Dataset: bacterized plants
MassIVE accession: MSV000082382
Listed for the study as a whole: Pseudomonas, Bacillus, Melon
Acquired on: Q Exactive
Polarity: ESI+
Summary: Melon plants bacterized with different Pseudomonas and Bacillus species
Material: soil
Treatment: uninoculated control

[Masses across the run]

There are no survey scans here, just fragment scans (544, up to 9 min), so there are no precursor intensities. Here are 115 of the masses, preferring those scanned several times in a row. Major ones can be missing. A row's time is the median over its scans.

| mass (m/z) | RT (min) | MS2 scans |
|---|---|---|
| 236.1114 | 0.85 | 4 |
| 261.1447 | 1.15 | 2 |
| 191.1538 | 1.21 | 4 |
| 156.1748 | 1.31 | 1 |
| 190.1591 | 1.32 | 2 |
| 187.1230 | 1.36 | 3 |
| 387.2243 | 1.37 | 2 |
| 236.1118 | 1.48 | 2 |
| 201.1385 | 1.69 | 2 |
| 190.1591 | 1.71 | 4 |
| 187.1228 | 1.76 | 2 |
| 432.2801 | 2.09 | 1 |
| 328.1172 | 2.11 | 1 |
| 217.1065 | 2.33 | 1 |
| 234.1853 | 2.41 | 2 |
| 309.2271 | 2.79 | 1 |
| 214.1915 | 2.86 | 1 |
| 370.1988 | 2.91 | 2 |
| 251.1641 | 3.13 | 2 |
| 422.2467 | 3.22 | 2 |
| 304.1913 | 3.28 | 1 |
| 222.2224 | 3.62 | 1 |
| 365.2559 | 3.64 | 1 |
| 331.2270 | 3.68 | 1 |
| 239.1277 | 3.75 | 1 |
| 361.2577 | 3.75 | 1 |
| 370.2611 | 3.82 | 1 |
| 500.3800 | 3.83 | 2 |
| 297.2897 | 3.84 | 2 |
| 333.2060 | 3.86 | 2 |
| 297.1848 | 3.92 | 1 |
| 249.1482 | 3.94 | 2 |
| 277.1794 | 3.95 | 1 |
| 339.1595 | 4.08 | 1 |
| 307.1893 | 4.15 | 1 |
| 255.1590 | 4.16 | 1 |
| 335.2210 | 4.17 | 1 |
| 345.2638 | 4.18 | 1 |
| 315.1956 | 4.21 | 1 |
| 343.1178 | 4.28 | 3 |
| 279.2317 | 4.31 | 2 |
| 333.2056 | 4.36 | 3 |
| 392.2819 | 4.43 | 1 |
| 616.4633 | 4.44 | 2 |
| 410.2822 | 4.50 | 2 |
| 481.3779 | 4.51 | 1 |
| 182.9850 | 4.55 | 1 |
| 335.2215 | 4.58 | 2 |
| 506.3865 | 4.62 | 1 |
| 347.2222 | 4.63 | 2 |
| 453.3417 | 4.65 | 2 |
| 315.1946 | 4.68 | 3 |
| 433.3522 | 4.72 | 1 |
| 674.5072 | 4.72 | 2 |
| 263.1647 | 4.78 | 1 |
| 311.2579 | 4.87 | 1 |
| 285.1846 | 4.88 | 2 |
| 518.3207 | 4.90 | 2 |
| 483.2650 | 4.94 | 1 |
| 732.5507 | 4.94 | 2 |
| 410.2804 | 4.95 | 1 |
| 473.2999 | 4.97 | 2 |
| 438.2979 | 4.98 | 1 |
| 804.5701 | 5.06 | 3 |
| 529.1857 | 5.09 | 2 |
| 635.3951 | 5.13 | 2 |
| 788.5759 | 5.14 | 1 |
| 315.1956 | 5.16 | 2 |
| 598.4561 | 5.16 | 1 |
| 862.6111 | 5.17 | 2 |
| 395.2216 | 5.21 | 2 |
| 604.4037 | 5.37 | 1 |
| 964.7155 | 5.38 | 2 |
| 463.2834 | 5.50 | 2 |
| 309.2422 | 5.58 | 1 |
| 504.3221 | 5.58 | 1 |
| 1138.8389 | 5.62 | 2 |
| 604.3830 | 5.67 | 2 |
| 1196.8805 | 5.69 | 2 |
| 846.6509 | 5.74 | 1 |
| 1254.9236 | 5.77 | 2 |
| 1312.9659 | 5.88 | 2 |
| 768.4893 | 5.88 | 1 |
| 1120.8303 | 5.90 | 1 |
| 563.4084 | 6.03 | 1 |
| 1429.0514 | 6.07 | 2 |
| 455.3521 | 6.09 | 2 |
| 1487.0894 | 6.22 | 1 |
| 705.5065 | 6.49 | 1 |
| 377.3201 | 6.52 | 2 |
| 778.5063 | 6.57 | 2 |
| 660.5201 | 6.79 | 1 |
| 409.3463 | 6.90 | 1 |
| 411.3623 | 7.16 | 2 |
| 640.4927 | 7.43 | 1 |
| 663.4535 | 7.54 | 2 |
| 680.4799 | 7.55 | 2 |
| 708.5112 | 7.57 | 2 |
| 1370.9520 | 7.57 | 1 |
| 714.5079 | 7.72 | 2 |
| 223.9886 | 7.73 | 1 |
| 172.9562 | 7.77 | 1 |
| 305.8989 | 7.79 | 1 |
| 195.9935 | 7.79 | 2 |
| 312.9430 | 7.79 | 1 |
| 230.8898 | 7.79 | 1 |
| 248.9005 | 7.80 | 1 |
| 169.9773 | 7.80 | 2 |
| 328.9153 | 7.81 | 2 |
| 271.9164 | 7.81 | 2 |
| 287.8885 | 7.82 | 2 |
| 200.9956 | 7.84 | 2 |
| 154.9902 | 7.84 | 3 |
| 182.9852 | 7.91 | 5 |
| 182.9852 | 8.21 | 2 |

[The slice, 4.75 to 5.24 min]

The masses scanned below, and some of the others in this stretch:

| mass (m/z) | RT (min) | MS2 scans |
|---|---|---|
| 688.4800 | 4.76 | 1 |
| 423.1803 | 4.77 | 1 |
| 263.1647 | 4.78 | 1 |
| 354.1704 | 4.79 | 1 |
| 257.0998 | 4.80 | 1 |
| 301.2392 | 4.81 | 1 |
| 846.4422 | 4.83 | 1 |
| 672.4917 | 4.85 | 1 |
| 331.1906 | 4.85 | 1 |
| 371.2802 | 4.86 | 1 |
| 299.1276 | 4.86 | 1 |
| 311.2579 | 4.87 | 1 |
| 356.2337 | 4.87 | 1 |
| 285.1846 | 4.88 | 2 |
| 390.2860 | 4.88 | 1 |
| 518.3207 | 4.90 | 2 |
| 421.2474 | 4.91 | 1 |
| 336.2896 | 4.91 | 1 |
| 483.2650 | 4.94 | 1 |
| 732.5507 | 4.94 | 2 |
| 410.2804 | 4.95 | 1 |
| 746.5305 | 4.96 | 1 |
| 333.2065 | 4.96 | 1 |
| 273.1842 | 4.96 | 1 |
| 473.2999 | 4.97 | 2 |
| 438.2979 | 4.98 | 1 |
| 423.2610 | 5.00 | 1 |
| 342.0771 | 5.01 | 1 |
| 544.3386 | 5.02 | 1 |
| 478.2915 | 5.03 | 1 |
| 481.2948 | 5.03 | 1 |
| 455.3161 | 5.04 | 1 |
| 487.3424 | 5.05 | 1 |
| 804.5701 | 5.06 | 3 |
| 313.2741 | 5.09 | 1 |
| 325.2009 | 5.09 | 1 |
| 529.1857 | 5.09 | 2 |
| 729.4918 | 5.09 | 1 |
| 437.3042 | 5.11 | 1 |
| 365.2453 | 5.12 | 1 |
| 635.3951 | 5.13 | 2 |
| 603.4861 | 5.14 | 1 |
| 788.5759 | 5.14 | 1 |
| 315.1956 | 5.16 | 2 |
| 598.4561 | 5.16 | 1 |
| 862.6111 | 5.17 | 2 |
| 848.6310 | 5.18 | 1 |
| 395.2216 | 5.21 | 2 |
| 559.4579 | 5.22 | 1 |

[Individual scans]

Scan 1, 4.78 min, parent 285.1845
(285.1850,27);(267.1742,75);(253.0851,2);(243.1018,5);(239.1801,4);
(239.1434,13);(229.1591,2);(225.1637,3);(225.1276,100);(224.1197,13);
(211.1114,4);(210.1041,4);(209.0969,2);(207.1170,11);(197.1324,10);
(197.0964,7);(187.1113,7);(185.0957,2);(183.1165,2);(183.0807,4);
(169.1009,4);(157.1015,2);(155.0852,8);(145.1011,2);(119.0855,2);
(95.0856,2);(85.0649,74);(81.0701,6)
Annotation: Composition C19H25O2+; not identified further.
Peak assignments:
  81.0701 C6H9+
  85.0649 C5H9O+
  155.0852 C12H11+
  187.1113 C13H15O+ (loss of C6H10O)
  197.0964 C14H13O+ (loss of C5H12O)
  197.1324 C15H17+ (loss of C4H8O2)
  207.1170 C16H15+
  211.1114 C15H15O+ (loss of C4H10O)
  224.1197 C16H16O+•
  225.1276 C16H17O+ (loss of C3H8O)
  239.1434 C17H19O+ (loss of C2H6O)
  239.1801 C18H23+ (loss of CH2O2)
  267.1742 C19H23O+ (loss of H2O)
  285.1850 precursor

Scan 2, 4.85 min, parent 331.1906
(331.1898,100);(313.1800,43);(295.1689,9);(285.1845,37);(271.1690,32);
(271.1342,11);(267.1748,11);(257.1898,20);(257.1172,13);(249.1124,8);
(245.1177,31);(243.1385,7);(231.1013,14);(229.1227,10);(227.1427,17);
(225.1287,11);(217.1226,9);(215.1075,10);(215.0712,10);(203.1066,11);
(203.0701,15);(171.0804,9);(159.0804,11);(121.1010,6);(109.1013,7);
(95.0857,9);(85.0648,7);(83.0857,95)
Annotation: Composition C20H27O4+; not identified further.
Peak assignments:
  83.0857 C6H11+
  85.0648 C5H9O+
  95.0857 C7H11+
  109.1013 C8H13+
  121.1010 C9H13+
  159.0804 C11H11O+
  171.0804 C12H11O+
  203.0701 C12H11O3+
  203.1066 C13H15O2+
  215.0712 C13H11O3+
  215.1075 C14H15O2+
  217.1226 C14H17O2+
  225.1287 C16H17O+
  227.1427 C16H19O+
  229.1227 C15H17O2+
  231.1013 C14H15O3+
  243.1385 C16H19O2+ (loss of C4H8O2)
  245.1177 C15H17O3+ (loss of C5H10O)
  249.1124 C14H17O4+ (loss of C6H10)
  257.1172 C16H17O3+ (loss of C4H10O)
  257.1898 C18H25O+ (loss of C2H2O3)
  267.1748 C19H23O+ (loss of CH2O2 + H2O)
  271.1342 C17H19O3+ (loss of C3H8O)
  271.1690 C18H23O2+ (loss of C2H4O2)
  285.1845 C19H25O2+ (loss of CH2O2)
  295.1689 C20H23O2+ (loss of 2 H2O)
  313.1800 C20H25O3+ (loss of H2O)
  331.1898 precursor

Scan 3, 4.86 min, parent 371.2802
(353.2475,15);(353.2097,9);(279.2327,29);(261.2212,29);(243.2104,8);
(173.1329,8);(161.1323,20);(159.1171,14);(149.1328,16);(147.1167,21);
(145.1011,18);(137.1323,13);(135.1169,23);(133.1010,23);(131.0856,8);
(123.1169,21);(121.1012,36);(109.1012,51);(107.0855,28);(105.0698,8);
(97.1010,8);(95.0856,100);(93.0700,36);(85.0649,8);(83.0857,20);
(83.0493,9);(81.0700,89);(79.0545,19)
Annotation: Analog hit: MG 18:3 | [M+H]+ | delta +18.0106 | +H2O. Ion formula C21H39O5+. Most simply water added: a hydrated form, or a less dehydrated ion of the same compound, position undetermined. The link is tentative.
Peak assignments:
  79.0545 C6H7+
  81.0700 C6H9+
  83.0493 C5H7O+
  83.0857 C6H11+
  85.0649 C5H9O+
  93.0700 C7H9+
  95.0856 C7H11+
  97.1010 C7H13+
  105.0698 C8H9+
  107.0855 C8H11+
  109.1012 C8H13+
  121.1012 C9H13+
  123.1169 C9H15+
  131.0856 C10H11+
  133.1010 C10H13+
  135.1169 C10H15+
  137.1323 C10H17+
  145.1011 C11H13+
  147.1167 C11H15+
  149.1328 C11H17+
  159.1171 C12H15+
  161.1323 C12H17+
  173.1329 C13H17+
  243.2104 C18H27+
  261.2212 C18H29O+
  279.2327 C18H31O2+ (loss of C3H8O3)

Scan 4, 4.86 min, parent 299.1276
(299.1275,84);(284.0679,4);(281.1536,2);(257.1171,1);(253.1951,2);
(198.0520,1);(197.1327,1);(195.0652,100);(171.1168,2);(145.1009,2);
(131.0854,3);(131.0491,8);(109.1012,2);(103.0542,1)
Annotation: C18H19O4+ fits the precursor's mass; [M+H]+ of C18H18O4. Structure not assigned.
Peak assignments:
  131.0491 C9H7O+
  195.0652 C10H11O4+
  299.1275 precursor

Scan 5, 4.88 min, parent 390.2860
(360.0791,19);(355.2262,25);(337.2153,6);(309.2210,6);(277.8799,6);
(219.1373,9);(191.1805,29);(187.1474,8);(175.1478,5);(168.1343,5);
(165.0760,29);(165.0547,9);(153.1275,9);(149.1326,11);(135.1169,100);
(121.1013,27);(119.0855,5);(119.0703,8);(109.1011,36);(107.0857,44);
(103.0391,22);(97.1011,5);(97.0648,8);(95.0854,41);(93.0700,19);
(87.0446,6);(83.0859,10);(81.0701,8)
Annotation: Ion C20H40NO6+, likely [M+NH4]+ of C20H36O6; structure open.
Peak assignments:
  81.0701 C6H9+
  83.0859 C6H11+
  87.0446 C4H7O2+
  93.0700 C7H9+
  95.0854 C7H11+
  97.0648 C6H9O+
  97.1011 C7H13+
  103.0391 C4H7O3+
  107.0857 C8H11+
  109.1011 C8H13+
  119.0703 C5H11O3+
  119.0855 C9H11+
  121.1013 C9H13+
  135.1169 C10H15+
  149.1326 C11H17+
  153.1275 C10H17O+
  165.0547 C9H9O3+
  165.0760 C6H13O5+
  175.1478 C13H19+
  187.1474 C14H19+
  191.1805 C14H23+

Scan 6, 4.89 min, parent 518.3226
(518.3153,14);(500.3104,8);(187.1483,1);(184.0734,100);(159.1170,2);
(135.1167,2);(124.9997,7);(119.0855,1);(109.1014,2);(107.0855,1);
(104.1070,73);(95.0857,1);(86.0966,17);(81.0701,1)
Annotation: Fragments are those of a lysophosphatidylcholine. Mass fits LPC 18:3, C26H48NO7P, as [M+H]+. The chain is known only by its carbons and double bonds.
Peak assignments:
  86.0966 C5H12N+
  104.1070 C5H14NO+
  124.9997 C2H6O4P+
  184.0734 C5H15NO4P+
  500.3104 C26H47NO6P+ (loss of H2O)

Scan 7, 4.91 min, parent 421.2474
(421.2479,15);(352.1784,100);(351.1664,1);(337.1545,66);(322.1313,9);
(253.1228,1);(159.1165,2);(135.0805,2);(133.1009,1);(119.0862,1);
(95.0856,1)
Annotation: Candidate ion formulas, none certain: C26H33N2O3+, score 0.24.

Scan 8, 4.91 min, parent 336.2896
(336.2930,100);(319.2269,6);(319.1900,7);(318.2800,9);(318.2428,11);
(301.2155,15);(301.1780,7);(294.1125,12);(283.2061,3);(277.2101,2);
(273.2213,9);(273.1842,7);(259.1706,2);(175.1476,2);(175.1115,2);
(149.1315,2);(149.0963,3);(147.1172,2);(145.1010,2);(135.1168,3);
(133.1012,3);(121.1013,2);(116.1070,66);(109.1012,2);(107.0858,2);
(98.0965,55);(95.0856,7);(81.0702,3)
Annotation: Candidate ion formulas, none certain: C21H38NO2+, score 0.71. If right, neutral C21H37NO2, [M+H]+. Assuming C21H38NO2+: assigned ions: 318.2800 C21H36NO+, 273.2213 C19H29O+, 149.0963 C10H13O+, 135.1168 C10H15+, 133.1012 C10H13+, 116.1070 C6H14NO+, 98.0965 C6H12N+, 95.0856 C7H11+, 81.0702 C6H9+. Mass differences fit H2O to 318.2800.

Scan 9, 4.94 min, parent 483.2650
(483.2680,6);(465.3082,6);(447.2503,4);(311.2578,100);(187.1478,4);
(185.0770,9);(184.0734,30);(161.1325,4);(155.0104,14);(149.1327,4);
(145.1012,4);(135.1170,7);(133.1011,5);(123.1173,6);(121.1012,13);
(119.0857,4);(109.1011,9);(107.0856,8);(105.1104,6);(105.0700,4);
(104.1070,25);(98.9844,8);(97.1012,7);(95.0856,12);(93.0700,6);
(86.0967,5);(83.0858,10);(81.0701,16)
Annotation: By mass alone: 135.1170 C10H15+, 123.1173 C9H15+, 121.1012 C9H13+, 109.1011 C8H13+, 107.0856 C8H11+, 104.1070 C5H14NO+, 97.1012 C7H13+, 95.0856 C7H11+, 93.0700 C7H9+, 83.0858 C6H11+, 81.0701 C6H9+. Commonly read as 104.1070 (choline), though other structures fit.

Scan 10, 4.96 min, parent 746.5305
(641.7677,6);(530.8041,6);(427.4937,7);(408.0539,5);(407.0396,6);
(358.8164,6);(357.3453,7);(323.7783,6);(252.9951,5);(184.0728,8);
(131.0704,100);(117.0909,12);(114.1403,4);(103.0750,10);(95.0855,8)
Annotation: Best ion formula, uncertain: C36H76NO14+.
Chance of each structure for C36H72O14 [M+NH4]+:
  CC(O)COC(C)COC(C)COC(C)COC(C)COC(C)COC(C)COC(C)COC(C)COC(C)COC(C)COC(C)C(=O)O (in silico): 0.10
  CC(O)COC(C)COC(C)COC(C)COC(C)COC(C)COC(C)COC(C)COC(C)COC(C)COC(C)COCCC(=O)O: 0.05
  none of these: 0.85
Peak assignments:
  95.0855 C7H11+
  103.0750 C5H11O2+
  117.0909 C6H13O2+
  131.0704 C6H11O3+

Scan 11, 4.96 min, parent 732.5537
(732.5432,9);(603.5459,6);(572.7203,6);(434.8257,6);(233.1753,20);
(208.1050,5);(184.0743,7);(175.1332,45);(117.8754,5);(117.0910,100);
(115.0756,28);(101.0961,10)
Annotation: [M+NH4]+ of C36H74O13, probably PPG (12), CC(O)COC(C)COC(C)COC(C)COC(C)COC(C)COC(C)COC(C)COC(C)COC(C)COC(C)COC(C)CO. Likely class: Organooxygen compounds.
Chance of each structure for C36H74O13 [M+NH4]+:
  PPG (12), CC(O)COC(C)COC(C)COC(C)COC(C)COC(C)COC(C)COC(C)COC(C)COC(C)COC(C)COC(C)CO: 0.87
  none of these: 0.13
Peak assignments:
  101.0961 C6H13O+
  115.0756 C6H11O2+
  117.0910 C6H13O2+
  175.1332 C9H19O3+
  233.1753 C12H25O4+
  732.5432 precursor

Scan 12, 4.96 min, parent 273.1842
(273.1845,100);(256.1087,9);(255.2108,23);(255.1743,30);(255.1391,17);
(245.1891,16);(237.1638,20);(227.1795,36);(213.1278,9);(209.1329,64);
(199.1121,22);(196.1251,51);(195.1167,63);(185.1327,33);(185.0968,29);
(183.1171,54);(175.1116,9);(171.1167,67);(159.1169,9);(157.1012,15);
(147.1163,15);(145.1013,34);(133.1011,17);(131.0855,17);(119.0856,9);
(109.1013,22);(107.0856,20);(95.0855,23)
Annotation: Composition C18H25O2+; not identified further.
Peak assignments:
  95.0855 C7H11+
  107.0856 C8H11+
  109.1013 C8H13+
  119.0856 C9H11+
  131.0855 C10H11+
  133.1011 C10H13+
  145.1013 C11H13+
  147.1163 C11H15+
  157.1012 C12H13+
  159.1169 C12H15+
  171.1167 C13H15+
  175.1116 C12H15O+ (loss of C6H10O)
  183.1171 C14H15+ (loss of C4H10O2)
  185.0968 C13H13O+ (loss of C5H12O)
  185.1327 C14H17+ (loss of C4H8O2)
  195.1167 C15H15+
  196.1251 C15H16+•
  199.1121 C14H15O+ (loss of C4H10O)
  209.1329 C16H17+
  213.1278 C15H17O+ (loss of C3H8O)
  227.1795 C17H23+ (loss of CH2O2)
  237.1638 C18H21+ (loss of 2 H2O)
  245.1891 C17H25O+ (loss of CO)
  255.1743 C18H23O+ (loss of H2O)
  273.1845 precursor

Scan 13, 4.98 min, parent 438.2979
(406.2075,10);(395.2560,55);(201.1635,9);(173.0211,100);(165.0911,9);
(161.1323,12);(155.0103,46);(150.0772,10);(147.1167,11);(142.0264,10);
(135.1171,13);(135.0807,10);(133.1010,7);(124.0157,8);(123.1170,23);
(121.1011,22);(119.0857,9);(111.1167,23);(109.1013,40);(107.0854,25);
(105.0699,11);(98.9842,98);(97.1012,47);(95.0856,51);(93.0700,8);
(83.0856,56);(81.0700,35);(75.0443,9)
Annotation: Composition C21H45NO6P+; not identified further.
Peak assignments:
  75.0443 C3H7O2+
  81.0700 C6H9+
  83.0856 C6H11+
  93.0700 C7H9+
  95.0856 C7H11+
  97.1012 C7H13+
  98.9842 H4O4P+
  105.0699 C8H9+
  107.0854 C8H11+
  109.1013 C8H13+
  111.1167 C8H15+
  119.0857 C9H11+
  121.1011 C9H13+
  123.1170 C9H15+
  124.0157 C2H7NO3P+
  133.1010 C10H13+
  135.0807 C9H11O+
  135.1171 C10H15+
  142.0264 C2H9NO4P+
  147.1167 C11H15+
  155.0103 C3H8O5P+
  161.1323 C12H17+
  165.0911 C10H13O2+
  173.0211 C3H10O6P+
  201.1635 C15H21+
  395.2560 C19H40O6P+ (loss of C2H5N)

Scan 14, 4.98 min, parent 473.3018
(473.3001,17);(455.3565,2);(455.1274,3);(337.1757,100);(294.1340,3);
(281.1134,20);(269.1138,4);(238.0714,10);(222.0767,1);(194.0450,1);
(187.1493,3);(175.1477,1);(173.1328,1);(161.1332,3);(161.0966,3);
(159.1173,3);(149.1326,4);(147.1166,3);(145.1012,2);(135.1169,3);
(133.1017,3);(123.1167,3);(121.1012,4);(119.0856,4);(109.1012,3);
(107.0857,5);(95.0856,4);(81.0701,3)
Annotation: Candidate ion formulas, none certain: C27H41N2O5+, score 0.22.

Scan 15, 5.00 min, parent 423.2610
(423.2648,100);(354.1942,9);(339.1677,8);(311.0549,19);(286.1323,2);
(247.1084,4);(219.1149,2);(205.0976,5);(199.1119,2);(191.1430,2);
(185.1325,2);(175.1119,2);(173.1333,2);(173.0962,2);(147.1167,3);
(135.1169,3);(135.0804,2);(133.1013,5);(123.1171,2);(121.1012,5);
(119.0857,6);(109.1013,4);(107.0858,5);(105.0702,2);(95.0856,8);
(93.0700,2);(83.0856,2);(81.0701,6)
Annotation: By mass alone: 173.1333 C13H17+, 147.1167 C11H15+, 135.1169 C10H15+, 133.1013 C10H13+, 123.1171 C9H15+, 121.1012 C9H13+, 119.0857 C9H11+, 109.1013 C8H13+, 107.0858 C8H11+, 105.0702 C8H9+, 95.0856 C7H11+, 93.0700 C7H9+, 83.0856 C6H11+, 81.0701 C6H9+.

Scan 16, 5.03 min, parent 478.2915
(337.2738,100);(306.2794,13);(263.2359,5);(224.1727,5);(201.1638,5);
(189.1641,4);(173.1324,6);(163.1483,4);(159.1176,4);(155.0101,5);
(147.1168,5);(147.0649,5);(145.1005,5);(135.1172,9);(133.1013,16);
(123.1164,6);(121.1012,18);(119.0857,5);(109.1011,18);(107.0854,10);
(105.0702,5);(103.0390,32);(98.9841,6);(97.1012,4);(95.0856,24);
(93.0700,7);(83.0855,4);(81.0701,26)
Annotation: lysophosphatidylethanolamine; LPE 18:2; C23H44NO7P; [M+H]+. Double-bond position and branching are not determined.
Peak assignments:
  81.0701 C6H9+
  83.0855 C6H11+
  93.0700 C7H9+
  95.0856 C7H11+
  97.1012 C7H13+
  98.9841 H4O4P+
  103.0390 C4H7O3+
  105.0702 C8H9+
  107.0854 C8H11+
  109.1011 C8H13+
  119.0857 C9H11+
  121.1012 C9H13+
  123.1164 C9H15+
  133.1013 C10H13+
  135.1172 C10H15+
  145.1005 C11H13+
  147.0649 C6H11O4+
  147.1168 C11H15+
  155.0101 C3H8O5P+
  159.1176 C12H15+
  163.1483 C12H19+
  173.1324 C13H17+
  189.1641 C14H21+
  201.1638 C15H21+
  263.2359 C18H31O+
  306.2794 C20H36NO+
  337.2738 C21H37O3+

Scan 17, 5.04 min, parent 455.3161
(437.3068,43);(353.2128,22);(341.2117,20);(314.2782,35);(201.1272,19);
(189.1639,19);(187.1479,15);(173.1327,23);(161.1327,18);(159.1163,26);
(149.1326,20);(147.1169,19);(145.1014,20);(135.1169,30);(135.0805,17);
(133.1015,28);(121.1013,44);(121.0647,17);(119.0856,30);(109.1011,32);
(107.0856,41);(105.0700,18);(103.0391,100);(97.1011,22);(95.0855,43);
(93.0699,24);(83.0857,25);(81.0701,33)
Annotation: Composition C29H43O4+; not identified further.
Peak assignments:
  81.0701 C6H9+
  83.0857 C6H11+
  93.0699 C7H9+
  95.0855 C7H11+
  97.1011 C7H13+
  103.0391 C4H7O3+
  105.0700 C8H9+
  107.0856 C8H11+
  109.1011 C8H13+
  119.0856 C9H11+
  121.0647 C8H9O+
  121.1013 C9H13+
  133.1015 C10H13+
  135.0805 C9H11O+
  135.1169 C10H15+
  145.1014 C11H13+
  147.1169 C11H15+
  149.1326 C11H17+
  159.1163 C12H15+
  161.1327 C12H17+
  173.1327 C13H17+
  187.1479 C14H19+
  189.1639 C14H21+
  201.1272 C14H17O+
  341.2117 C22H29O3+
  353.2128 C23H29O3+
  437.3068 C29H41O3+ (loss of H2O)

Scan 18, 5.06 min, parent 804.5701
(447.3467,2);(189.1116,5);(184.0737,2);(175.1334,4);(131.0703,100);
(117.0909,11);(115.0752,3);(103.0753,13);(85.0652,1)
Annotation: Ion C39H82NO15+, likely [M+NH4]+ of C39H78O15; structure open.
Chance of each structure for C39H78O15 [M+NH4]+:
  CC(O)COC(C)COC(C)COC(C)COC(C)COC(C)COC(C)COC(C)COC(C)COC(C)COC(C)COC(C)COC(C)C(=O)O (in silico): 0.07
  CC(O)COC(C)COC(C)COC(C)COC(C)COC(C)COC(C)COC(C)COC(C)COC(C)COC(C)COC(C)COCCC(=O)O: 0.06
  none of these: 0.87
Peak assignments:
  103.0753 C5H11O2+
  117.0909 C6H13O2+
  131.0703 C6H11O3+
  189.1116 C9H17O4+

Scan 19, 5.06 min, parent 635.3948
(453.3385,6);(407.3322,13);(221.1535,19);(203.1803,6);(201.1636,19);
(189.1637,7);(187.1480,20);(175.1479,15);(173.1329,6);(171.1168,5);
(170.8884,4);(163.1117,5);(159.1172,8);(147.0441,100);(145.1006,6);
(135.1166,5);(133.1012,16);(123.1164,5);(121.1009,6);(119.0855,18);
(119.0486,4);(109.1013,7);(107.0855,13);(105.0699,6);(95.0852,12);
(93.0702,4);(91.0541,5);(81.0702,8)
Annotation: Ion C39H55O7+, likely [M+H]+ of C39H54O7; structure open.
Chance of each structure for C39H54O7 [M+H]+:
  3-O-trans-p-coumaroyltormentic acid, CC1CCC2(C(=O)O)CCC3(C)C(=CCC4C5(C)CC(O)C(OC(=O)C=Cc6ccc(O)cc6)C(C)(C)C5CCC43C)C2C1(C)O: 0.17
  3-O-Coumaroylarjunolic acid, CC1(C)CCC2(C(=O)O)CCC3(C)C(=CCC4C5(C)CC(O)C(OC(=O)C=Cc6ccc(O)cc6)C(C)(CO)C5CCC43C)C2C1: 0.04
  CC1(C)CCC2(C(=O)O)CCC3(C)C(=CCC4C5(C)CC(O)C(O)C(C)(COC(=O)C=Cc6ccc(O)cc6)C5CCC43C)C2C1: 0.04
  3-O-Coumaroylasiatic acid, CC1CCC2(C(=O)O)CCC3(C)C(=CCC4C5(C)CC(O)C(OC(=O)C=Cc6ccc(O)cc6)C(C)(CO)C5CCC43C)C2C1C: 0.03
  none of these: 0.72
Peak assignments:
  81.0702 C6H9+
  91.0541 C7H7+
  93.0702 C7H9+
  95.0852 C7H11+
  105.0699 C8H9+
  107.0855 C8H11+
  109.1013 C8H13+
  119.0486 C8H7O+
  119.0855 C9H11+
  121.1009 C9H13+
  123.1164 C9H15+
  133.1012 C10H13+
  135.1166 C10H15+
  145.1006 C11H13+
  147.0441 C9H7O2+
  159.1172 C12H15+
  163.1117 C11H15O+
  171.1168 C13H15+
  173.1329 C13H17+
  175.1479 C13H19+
  187.1480 C14H19+
  189.1637 C14H21+
  201.1636 C15H21+
  203.1803 C15H23+
  221.1535 C14H21O2+
  407.3322 C29H43O+
  453.3385 C30H45O3+

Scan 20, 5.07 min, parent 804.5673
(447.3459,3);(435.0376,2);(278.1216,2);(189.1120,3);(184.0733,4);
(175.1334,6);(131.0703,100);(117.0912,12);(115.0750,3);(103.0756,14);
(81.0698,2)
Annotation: Ion C39H82NO15+, likely [M+NH4]+ of C39H78O15; structure open.
Chance of each structure for C39H78O15 [M+NH4]+:
  CC(O)COC(C)COC(C)COC(C)COC(C)COC(C)COC(C)COC(C)COC(C)COC(C)COC(C)COC(C)COC(C)C(=O)O (in silico): 0.07
  CC(O)COC(C)COC(C)COC(C)COC(C)COC(C)COC(C)COC(C)COC(C)COC(C)COC(C)COC(C)COCCC(=O)O: 0.06
  none of these: 0.87
Peak assignments:
  103.0756 C5H11O2+
  117.0912 C6H13O2+
  131.0703 C6H11O3+
  175.1334 C9H19O3+

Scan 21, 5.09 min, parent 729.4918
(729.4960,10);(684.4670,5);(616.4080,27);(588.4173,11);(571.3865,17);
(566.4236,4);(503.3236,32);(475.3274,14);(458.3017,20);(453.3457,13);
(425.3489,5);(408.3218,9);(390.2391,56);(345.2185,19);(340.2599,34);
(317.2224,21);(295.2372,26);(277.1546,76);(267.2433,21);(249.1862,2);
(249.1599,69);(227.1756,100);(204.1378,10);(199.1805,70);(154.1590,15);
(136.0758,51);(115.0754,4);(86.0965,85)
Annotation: Ion C39H65N6O7+, likely [M+H]+ of C39H64N6O7; structure open.
Peak assignments:
  86.0965 C5H12N+
  115.0754 C6H11O2+
  136.0758 C8H10NO+
  154.1590 C10H20N+
  199.1805 C11H23N2O+
  204.1378 C13H18NO+
  227.1756 C12H23N2O2+
  249.1599 C14H21N2O2+
  267.2433 C16H31N2O+
  277.1546 C15H21N2O3+
  295.2372 C17H31N2O2+
  317.2224 C19H29N2O2+
  340.2599 C18H34N3O3+
  345.2185 C20H29N2O3+
  390.2391 C21H32N3O4+
  408.3218 C23H42N3O3+
  425.3489 C23H45N4O3+
  458.3017 C26H40N3O4+
  475.3274 C26H43N4O4+
  503.3236 C27H43N4O5+
  588.4173 C37H54N3O3+
  684.4670 C38H62N5O6+ (loss of CH3NO)
  729.4960 precursor

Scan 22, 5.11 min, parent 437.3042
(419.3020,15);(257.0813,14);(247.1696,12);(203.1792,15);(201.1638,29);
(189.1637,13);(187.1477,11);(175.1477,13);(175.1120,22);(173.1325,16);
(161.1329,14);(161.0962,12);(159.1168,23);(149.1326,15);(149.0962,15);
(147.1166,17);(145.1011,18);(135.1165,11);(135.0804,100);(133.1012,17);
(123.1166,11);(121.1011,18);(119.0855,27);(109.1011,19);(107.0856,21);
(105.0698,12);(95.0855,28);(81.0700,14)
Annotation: Composition C29H41O3+; not identified further.
Peak assignments:
  81.0700 C6H9+
  95.0855 C7H11+
  105.0698 C8H9+
  107.0856 C8H11+
  109.1011 C8H13+
  119.0855 C9H11+
  121.1011 C9H13+
  123.1166 C9H15+
  133.1012 C10H13+
  135.0804 C9H11O+
  135.1165 C10H15+
  145.1011 C11H13+
  147.1166 C11H15+
  149.0962 C10H13O+
  149.1326 C11H17+
  159.1168 C12H15+
  161.0962 C11H13O+
  161.1329 C12H17+
  173.1325 C13H17+
  175.1120 C12H15O+
  175.1477 C13H19+
  187.1477 C14H19+
  189.1637 C14H21+
  201.1638 C15H21+
  203.1792 C15H23+
  247.1696 C16H23O2+

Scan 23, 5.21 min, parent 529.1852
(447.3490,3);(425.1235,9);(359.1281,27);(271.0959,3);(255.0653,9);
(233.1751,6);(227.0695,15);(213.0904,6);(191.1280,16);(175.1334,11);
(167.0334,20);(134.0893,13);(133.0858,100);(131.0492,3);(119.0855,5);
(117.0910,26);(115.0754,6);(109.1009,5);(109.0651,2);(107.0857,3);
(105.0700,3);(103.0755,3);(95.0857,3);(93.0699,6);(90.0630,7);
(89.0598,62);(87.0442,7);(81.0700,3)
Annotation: Ion C31H29O8+, likely [M+H]+ of C31H28O8; structure open. This scan alone may not settle the call.
Peak assignments:
  87.0442 C4H7O2+
  93.0699 C7H9+
  109.1009 C8H13+
  115.0754 C6H11O2+
  117.0910 C6H13O2+
  119.0855 C9H11+
  167.0334 C8H7O4+
  213.0904 C14H13O2+
  227.0695 C14H11O3+
  255.0653 C15H11O4+
  359.1281 C23H19O4+
  425.1235 C23H21O8+

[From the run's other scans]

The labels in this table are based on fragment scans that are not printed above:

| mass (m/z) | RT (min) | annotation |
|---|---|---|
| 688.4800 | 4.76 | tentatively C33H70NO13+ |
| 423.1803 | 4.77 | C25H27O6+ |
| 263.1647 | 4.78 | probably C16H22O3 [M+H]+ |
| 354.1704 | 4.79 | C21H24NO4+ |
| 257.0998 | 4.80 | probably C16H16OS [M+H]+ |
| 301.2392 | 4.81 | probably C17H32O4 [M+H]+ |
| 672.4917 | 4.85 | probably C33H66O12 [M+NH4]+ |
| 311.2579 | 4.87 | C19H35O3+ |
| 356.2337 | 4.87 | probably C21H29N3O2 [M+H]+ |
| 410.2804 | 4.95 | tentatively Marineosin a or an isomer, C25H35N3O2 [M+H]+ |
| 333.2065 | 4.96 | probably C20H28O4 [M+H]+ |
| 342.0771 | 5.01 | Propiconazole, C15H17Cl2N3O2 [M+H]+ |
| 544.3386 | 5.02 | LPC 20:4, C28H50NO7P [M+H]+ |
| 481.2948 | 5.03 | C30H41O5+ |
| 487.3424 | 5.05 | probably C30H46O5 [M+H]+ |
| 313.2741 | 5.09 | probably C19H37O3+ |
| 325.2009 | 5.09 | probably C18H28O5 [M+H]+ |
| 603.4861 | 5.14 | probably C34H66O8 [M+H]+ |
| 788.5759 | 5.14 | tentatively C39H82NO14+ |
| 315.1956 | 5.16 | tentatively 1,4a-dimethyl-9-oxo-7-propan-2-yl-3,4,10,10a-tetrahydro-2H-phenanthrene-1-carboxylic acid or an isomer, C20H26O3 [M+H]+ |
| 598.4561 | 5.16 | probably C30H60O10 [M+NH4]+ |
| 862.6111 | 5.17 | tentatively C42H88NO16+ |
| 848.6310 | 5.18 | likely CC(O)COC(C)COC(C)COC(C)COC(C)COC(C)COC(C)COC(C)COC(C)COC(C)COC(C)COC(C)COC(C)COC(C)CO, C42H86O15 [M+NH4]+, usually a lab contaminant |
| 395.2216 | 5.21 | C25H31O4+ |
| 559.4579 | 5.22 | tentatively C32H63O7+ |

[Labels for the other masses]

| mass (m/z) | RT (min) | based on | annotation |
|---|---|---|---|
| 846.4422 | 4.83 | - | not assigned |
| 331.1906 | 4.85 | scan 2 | C20H27O4+ |
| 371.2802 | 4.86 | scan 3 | C21H39O5+ |
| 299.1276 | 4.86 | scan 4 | probably C18H18O4 [M+H]+ |
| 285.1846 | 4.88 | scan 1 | C19H25O2+ |
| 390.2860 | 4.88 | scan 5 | probably C20H36O6 [M+NH4]+ |
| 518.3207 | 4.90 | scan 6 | LPC 18:3, C26H48NO7P [M+H]+ |
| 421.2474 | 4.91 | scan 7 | not assigned |
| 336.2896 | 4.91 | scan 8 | not assigned |
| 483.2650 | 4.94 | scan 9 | not assigned |
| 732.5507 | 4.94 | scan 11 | likely PPG (12), C36H74O13 [M+NH4]+, usually a lab contaminant |
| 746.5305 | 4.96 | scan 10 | tentatively C36H76NO14+ |
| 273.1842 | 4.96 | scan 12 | C18H25O2+ |
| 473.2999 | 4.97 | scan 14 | not assigned |
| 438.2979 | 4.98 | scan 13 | C21H45NO6P+ |
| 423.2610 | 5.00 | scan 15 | not assigned |
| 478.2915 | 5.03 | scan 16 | LPE 18:2, C23H44NO7P [M+H]+ |
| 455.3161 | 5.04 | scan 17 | C29H43O4+ |
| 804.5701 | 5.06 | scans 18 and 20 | probably C39H78O15 [M+NH4]+ |
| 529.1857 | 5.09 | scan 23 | probably C31H28O8 [M+H]+ |
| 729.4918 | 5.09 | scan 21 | probably C39H64N6O7 [M+H]+ |
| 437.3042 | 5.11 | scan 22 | C29H41O3+ |
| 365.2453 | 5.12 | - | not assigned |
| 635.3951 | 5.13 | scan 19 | probably C39H54O7 [M+H]+ |